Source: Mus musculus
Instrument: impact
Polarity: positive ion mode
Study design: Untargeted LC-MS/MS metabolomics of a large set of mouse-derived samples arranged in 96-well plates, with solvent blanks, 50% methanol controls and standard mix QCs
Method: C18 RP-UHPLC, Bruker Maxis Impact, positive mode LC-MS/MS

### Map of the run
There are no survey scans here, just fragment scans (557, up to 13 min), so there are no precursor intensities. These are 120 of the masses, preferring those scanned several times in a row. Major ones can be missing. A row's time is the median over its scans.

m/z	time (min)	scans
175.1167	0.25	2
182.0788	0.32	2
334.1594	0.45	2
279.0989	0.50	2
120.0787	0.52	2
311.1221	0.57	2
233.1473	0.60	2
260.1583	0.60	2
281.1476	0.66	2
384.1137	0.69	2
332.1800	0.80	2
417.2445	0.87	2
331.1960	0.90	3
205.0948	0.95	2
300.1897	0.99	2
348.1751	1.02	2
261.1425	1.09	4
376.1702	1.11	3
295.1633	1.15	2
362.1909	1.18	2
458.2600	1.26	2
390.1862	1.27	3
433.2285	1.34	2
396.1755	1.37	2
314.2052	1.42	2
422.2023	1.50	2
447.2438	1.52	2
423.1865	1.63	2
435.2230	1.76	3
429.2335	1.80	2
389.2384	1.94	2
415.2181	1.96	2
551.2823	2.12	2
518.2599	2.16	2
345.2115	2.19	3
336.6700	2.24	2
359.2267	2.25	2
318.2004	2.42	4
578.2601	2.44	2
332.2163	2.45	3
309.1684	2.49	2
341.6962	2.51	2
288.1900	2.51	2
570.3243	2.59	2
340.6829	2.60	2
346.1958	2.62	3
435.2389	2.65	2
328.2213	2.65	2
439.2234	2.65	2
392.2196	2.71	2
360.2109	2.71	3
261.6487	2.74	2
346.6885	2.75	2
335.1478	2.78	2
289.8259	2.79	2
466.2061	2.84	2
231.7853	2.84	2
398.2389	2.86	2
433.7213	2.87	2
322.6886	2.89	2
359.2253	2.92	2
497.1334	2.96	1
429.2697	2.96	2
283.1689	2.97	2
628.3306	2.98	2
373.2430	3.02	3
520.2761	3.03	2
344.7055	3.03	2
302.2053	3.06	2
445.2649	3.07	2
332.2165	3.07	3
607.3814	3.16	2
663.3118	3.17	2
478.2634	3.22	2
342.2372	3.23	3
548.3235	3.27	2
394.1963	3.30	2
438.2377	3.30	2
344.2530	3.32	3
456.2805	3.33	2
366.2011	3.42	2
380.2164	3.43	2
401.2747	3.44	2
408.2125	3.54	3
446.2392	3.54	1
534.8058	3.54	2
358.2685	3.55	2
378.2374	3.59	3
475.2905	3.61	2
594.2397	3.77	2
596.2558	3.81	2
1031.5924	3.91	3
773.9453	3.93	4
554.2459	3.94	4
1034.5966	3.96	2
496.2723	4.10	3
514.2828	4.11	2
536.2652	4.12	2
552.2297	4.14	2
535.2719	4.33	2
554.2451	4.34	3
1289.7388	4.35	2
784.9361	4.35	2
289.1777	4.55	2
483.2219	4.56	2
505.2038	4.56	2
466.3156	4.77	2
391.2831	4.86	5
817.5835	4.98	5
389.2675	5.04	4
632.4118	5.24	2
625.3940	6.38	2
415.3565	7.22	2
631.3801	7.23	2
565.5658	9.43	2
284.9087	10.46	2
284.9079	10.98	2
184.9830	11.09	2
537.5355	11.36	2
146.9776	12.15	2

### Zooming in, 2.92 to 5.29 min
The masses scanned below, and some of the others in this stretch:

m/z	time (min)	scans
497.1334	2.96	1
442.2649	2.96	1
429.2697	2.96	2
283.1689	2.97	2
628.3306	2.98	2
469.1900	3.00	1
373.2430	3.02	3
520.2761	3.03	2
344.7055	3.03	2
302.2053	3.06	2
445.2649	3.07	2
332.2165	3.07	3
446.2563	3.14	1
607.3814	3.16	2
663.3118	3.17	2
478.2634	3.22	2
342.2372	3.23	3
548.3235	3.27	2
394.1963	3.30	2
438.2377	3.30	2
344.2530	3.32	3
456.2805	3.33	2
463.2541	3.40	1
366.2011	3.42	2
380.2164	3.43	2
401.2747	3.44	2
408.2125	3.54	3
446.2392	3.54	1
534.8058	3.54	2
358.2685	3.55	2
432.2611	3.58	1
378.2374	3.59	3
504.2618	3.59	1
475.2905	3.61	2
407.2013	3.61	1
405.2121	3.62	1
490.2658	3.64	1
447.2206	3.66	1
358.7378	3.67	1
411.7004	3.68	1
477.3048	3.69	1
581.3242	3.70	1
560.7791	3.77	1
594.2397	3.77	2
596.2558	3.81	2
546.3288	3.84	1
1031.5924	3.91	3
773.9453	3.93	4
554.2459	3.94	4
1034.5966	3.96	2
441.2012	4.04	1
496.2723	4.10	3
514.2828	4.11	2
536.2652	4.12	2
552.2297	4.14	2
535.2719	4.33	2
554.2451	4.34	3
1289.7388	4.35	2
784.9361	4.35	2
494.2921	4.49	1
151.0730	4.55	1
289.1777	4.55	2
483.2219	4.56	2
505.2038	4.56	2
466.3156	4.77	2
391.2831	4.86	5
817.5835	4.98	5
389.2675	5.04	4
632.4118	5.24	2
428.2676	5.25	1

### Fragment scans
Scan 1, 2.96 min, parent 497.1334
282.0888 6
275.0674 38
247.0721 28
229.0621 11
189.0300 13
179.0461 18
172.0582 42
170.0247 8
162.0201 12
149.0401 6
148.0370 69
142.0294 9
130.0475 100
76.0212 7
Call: Assigned product ions: 172.0582 C7H10NO4+, 170.0247 C7H8NO2S+, 162.0201 C5H8NO3S+, 148.0370 C8H6NO2+, 130.0475 C5H8NO3+, 76.0212 C2H6NS+. Likely formula C20H24N4O9S ([M+H]+, ion C20H25N4O9S+).
Possible structures for C20H24N4O9S [M+H]+ (probability):
- CC(=O)NC(CCC(=O)NC(CSC(=O)c1ccccc1NC=O)C(=O)NCC(=O)O)C(=O)O (in silico): 0.10
- other: 0.90

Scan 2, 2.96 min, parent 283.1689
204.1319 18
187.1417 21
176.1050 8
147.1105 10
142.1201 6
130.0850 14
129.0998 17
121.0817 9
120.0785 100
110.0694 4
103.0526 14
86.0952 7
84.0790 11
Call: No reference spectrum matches. Formula: undetermined. Fragments with one fitting formula: 103.0526 C8H7+, 86.0952 C5H12N+.

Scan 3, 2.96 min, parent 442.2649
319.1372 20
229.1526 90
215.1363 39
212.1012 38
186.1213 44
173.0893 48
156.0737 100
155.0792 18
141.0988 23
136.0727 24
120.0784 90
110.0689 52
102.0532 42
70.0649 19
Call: Best ion formula, uncertain: C25H36N3O4+. A better scan would help confirm this.

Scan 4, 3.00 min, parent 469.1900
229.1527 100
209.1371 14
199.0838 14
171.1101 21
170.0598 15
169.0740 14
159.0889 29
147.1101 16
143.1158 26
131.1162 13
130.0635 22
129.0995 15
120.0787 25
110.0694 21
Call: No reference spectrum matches. Formula: undetermined. Fragments with one fitting formula: 130.0635 C9H8N+. Often a marker: 130.0635 (indole methylene); isomers are possible.

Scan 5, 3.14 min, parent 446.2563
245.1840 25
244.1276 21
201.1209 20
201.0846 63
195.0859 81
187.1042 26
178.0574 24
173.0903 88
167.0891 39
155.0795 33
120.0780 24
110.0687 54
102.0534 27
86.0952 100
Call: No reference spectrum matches. Formula: undetermined. Fragments with one fitting formula: 102.0534 C4H8NO2+, 86.0952 C5H12N+. Often a marker: 86.0952 (leucine or isoleucine immonium); isomers are possible.

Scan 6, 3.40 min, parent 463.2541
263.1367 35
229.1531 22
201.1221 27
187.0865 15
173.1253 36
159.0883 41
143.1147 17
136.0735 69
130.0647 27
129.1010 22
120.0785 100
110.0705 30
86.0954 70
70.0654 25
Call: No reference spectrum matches. Formula: undetermined. Fragments with one fitting formula: 130.0647 C9H8N+, 86.0954 C5H12N+, 70.0654 C4H8N+. Often a marker: 130.0647 (indole methylene), 86.0954 (leucine or isoleucine immonium), 70.0654 (proline immonium); isomers are possible.

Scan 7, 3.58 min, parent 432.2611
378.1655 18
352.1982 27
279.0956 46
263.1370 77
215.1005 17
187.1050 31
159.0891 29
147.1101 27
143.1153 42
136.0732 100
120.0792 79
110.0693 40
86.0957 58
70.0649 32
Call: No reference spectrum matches. Formula: undetermined. Fragments with one fitting formula: 86.0957 C5H12N+, 70.0649 C4H8N+. Often a marker: 86.0957 (leucine or isoleucine immonium), 70.0649 (proline immonium); isomers are possible.

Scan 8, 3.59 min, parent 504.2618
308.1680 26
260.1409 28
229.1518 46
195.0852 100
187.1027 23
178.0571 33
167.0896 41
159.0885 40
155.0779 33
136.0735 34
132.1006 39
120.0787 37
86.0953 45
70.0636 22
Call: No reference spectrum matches. Formula: undetermined. Fragments with one fitting formula: 86.0953 C5H12N+, 70.0636 C4H8N+. Often a marker: 86.0953 (leucine or isoleucine immonium), 70.0636 (proline immonium); isomers are possible.

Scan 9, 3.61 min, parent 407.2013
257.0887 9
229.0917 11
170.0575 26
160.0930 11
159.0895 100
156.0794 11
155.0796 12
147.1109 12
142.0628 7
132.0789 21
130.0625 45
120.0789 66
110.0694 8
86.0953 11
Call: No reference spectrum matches. Formula: undetermined. Fragments with one fitting formula: 159.0895 C10H11N2+, 156.0794 C11H10N+, 132.0789 C9H10N+, 86.0953 C5H12N+. Often a marker: 159.0895 (tryptophan immonium); isomers are possible.

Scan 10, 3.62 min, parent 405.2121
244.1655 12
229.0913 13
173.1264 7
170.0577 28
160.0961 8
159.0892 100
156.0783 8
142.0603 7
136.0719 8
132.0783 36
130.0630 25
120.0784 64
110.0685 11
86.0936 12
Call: Assigned product ions: 229.0913 C8H13N4O4+, 170.0577 C11H8NO+, 159.0892 C10H11N2+, 156.0783 C11H10N+, 132.0783 C9H10N+, 130.0630 C9H8N+. Likely formula C20H28N4O5 ([M+H]+, ion C20H29N4O5+).

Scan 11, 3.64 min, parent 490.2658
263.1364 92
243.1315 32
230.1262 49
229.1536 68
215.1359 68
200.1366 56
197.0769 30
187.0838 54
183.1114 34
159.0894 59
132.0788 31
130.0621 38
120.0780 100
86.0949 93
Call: Likely formula C24H35N5O6 ([M+H]+, ion C24H36N5O6+). A better scan would help confirm this.

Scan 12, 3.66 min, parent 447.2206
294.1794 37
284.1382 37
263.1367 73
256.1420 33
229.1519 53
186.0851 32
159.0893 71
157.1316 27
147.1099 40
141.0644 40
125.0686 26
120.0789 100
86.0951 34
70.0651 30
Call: Best ion formula, uncertain: C22H31N4O6+. A better scan would help confirm this.
Possible structures for C22H30N4O6 [M+H]+ (probability):
- CC(C)CC(NC(=O)C(CCC(=O)O)NC(=O)C(N)Cc1c[nH]c2ccccc12)C(=O)O: 0.07
- CCC(C)C(NC(=O)C(CCC(=O)O)NC(=O)C(N)Cc1c[nH]c2ccccc12)C(=O)O: 0.04
- other: 0.89

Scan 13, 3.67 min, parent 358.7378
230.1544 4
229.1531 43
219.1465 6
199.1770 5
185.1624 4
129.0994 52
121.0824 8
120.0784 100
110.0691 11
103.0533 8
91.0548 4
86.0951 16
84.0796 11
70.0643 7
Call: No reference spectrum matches. Formula: undetermined. Fragments with one fitting formula: 103.0533 C8H7+, 86.0951 C5H12N+, 84.0796 C5H10N+, 70.0643 C4H8N+. Often a marker: 86.0951 (leucine or isoleucine immonium); isomers are possible.

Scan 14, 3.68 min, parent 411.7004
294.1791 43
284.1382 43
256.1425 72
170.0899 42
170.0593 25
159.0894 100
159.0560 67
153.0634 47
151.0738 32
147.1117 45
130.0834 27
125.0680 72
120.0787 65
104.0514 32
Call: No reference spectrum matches. Formula: undetermined.

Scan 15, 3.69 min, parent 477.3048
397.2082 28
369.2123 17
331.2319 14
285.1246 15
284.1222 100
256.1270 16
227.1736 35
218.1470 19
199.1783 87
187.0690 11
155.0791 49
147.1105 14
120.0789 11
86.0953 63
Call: Likely formula C23H42N4O5 ([M+Na]+, ion C23H42N4NaO5+). This ion alone may not settle the call.

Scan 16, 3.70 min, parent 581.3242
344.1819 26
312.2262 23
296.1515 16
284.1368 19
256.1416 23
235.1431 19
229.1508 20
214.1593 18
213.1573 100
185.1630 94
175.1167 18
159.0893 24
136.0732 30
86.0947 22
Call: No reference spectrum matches. Formula: undetermined. Fragments with one fitting formula: 86.0947 C5H12N+. Often a marker: 86.0947 (leucine or isoleucine immonium); isomers are possible.

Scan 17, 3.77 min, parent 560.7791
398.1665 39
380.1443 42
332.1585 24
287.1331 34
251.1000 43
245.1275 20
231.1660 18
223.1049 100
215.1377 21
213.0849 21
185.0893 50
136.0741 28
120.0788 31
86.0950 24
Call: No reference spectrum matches. Formula: undetermined. Fragments with one fitting formula: 86.0950 C5H12N+. Often a marker: 86.0950 (leucine or isoleucine immonium); isomers are possible.

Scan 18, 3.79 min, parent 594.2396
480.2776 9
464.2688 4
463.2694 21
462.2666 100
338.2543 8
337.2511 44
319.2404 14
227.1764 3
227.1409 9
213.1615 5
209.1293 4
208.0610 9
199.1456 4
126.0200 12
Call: Fragment formulas: 227.1409 C16H19O+, 208.0610 C7H14NO4S+, 126.0200 C2H8NO3S+. Best ion formula, uncertain: C26H44NO10S2+.

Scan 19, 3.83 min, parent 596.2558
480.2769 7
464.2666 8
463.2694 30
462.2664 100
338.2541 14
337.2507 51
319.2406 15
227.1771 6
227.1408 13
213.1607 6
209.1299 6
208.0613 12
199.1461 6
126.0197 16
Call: Assigned ions: 227.1408 C16H19O+, 126.0197 C2H8NO3S+. [M+H]+ of C26H45NO10S2; a weak lead is 3-Sulfocholyltaurine, CC(CCC(=O)NCCS(=O)(=O)O)C1CCC2C3C(O)CC4CC(OS(=O)(=O)O)CCC4(C)C3CC(O)C12C or something close to it.
Possible structures for C26H45NO10S2 [M+H]+ (probability):
- 3-Sulfocholyltaurine, CC(CCC(=O)NCCS(=O)(=O)O)C1CCC2C3C(O)CC4CC(OS(=O)(=O)O)CCC4(C)C3CC(O)C12C: 0.40
- CC(CCC(=O)NCCS(=O)(=O)O)C1CCC2C3C(OS(=O)(=O)O)CC4CC(O)CCC4(C)C3CC(O)C12C: 0.13
- CC(CCC(=O)NCCS(=O)(=O)O)C1CCC2C3C(OS(=O)(=O)O)C(O)C4CC(O)CCC4(C)C3CCC12C: 0.06
- other: 0.41

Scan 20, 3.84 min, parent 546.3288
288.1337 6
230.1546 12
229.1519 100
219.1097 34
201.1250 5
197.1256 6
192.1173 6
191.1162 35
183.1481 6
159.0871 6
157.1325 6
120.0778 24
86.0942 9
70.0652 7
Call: Fragments: 229.1519 C11H21N2O3+, 219.1097 C12H15N2O2+, 191.1162 C11H15N2O+. Likely formula C28H43N5O6 ([M+H]+, ion C28H44N5O6+). Class: Polypeptides.

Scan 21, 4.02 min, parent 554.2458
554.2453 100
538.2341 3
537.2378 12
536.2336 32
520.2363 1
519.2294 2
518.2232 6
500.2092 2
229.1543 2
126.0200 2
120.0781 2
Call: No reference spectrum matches. Ranked ion formulas (unconfirmed): C27H37N3NaO8+, score 0.40. Neutral losses: H2O to 536.2336, 2 H2O to 518.2232.

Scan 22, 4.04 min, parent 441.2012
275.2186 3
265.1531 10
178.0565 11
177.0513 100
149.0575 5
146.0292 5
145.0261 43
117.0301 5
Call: Ion formula C24H29N2O6+; adduct and structure open. A better scan would help confirm this.

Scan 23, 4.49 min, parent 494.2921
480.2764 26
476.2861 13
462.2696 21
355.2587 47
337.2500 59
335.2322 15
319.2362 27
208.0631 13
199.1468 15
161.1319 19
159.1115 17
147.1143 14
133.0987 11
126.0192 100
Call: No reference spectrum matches. Formula: undetermined. Fragments with one fitting formula: 161.1319 C12H17+.

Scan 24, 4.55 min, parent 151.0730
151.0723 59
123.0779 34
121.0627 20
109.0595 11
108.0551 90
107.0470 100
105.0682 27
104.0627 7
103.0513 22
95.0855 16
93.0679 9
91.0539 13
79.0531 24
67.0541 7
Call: Fragments: 123.0779 C6H12NaO+, 91.0539 C7H7+, 79.0531 C6H7+. Best ion formula, uncertain: C7H12NaO2+.

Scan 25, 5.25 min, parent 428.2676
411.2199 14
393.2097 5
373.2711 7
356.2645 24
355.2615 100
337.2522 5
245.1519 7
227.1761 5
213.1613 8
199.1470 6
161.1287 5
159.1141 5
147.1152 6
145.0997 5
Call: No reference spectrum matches. Formula: undetermined. Fragments with one fitting formula: 145.0997 C11H13+.

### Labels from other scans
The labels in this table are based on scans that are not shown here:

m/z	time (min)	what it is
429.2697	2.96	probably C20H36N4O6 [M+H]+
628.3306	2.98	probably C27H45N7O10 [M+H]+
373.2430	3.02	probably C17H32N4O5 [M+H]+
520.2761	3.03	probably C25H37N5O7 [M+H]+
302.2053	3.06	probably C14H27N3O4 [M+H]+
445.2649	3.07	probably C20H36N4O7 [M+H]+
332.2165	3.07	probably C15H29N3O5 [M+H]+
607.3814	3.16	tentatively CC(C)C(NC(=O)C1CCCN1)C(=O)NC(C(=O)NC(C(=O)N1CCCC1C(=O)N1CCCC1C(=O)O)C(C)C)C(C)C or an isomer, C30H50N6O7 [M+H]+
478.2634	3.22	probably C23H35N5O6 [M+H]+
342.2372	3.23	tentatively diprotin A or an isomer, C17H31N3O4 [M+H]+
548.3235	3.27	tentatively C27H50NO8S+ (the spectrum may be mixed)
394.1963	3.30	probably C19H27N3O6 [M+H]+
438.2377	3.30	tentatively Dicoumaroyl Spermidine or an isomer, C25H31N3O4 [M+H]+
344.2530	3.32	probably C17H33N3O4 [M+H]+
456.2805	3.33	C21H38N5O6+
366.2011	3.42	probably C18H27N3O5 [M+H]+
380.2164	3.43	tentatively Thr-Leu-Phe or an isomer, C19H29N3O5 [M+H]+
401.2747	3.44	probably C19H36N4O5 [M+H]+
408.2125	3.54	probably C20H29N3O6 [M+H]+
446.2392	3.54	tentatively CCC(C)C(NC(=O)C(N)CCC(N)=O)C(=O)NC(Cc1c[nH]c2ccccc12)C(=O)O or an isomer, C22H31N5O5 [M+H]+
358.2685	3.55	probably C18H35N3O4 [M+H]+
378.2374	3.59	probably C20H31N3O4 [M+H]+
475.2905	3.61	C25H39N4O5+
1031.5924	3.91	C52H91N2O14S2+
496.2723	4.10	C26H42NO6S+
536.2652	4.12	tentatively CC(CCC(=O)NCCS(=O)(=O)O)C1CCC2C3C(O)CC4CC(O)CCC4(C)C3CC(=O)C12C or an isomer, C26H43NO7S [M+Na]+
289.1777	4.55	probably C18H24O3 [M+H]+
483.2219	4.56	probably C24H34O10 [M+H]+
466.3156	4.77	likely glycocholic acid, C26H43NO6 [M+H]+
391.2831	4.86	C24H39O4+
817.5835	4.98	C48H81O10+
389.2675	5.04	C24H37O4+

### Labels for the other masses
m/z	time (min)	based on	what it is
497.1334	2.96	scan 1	probably C20H24N4O9S [M+H]+
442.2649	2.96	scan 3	tentatively C25H36N3O4+
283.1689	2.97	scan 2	no label
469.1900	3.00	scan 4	no label
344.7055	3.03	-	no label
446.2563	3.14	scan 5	no label
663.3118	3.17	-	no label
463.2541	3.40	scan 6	no label
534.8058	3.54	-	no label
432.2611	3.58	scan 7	no label
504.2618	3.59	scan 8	no label
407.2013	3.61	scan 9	no label
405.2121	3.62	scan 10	probably C20H28N4O5 [M+H]+
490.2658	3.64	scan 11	probably C24H35N5O6 [M+H]+
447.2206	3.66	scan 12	tentatively C22H31N4O6+
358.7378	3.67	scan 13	no label
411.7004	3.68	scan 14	no label
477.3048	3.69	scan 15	probably C23H42N4O5 [M+Na]+
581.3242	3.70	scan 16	no label
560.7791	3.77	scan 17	no label
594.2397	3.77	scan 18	tentatively C26H44NO10S2+
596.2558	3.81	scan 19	tentatively 3-Sulfocholyltaurine or an isomer, C26H45NO10S2 [M+H]+
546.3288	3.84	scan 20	probably C28H43N5O6 [M+H]+
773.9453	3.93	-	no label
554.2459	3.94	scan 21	no label
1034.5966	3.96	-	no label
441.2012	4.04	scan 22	probably C24H29N2O6+
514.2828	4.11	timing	probably [M+H]+ of the molecule that gives 536.2652 (C26H43NO7S)
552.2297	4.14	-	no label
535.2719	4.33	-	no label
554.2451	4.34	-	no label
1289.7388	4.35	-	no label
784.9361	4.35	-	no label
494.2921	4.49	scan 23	no label
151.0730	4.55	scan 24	tentatively C7H12NaO2+
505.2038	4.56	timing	probably [M+Na]+ of the molecule that gives 483.2219 (C24H34O10)
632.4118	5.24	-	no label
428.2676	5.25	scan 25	no label

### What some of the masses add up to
- At 4.12 min, 2 masses probably come from one molecule, tentatively CC(CCC(=O)NCCS(=O)(=O)O)C1CCC2C3C(O)CC4CC(O)CCC4(C)C3CC(=O)C12C or an isomer (C26H43NO7S): 536.2652 [M+Na]+ and 514.2828 [M+H]+.
- At 4.56 min, 2 masses probably come from one molecule, C24H34O10: 483.2219 [M+H]+ and 505.2038 [M+Na]+.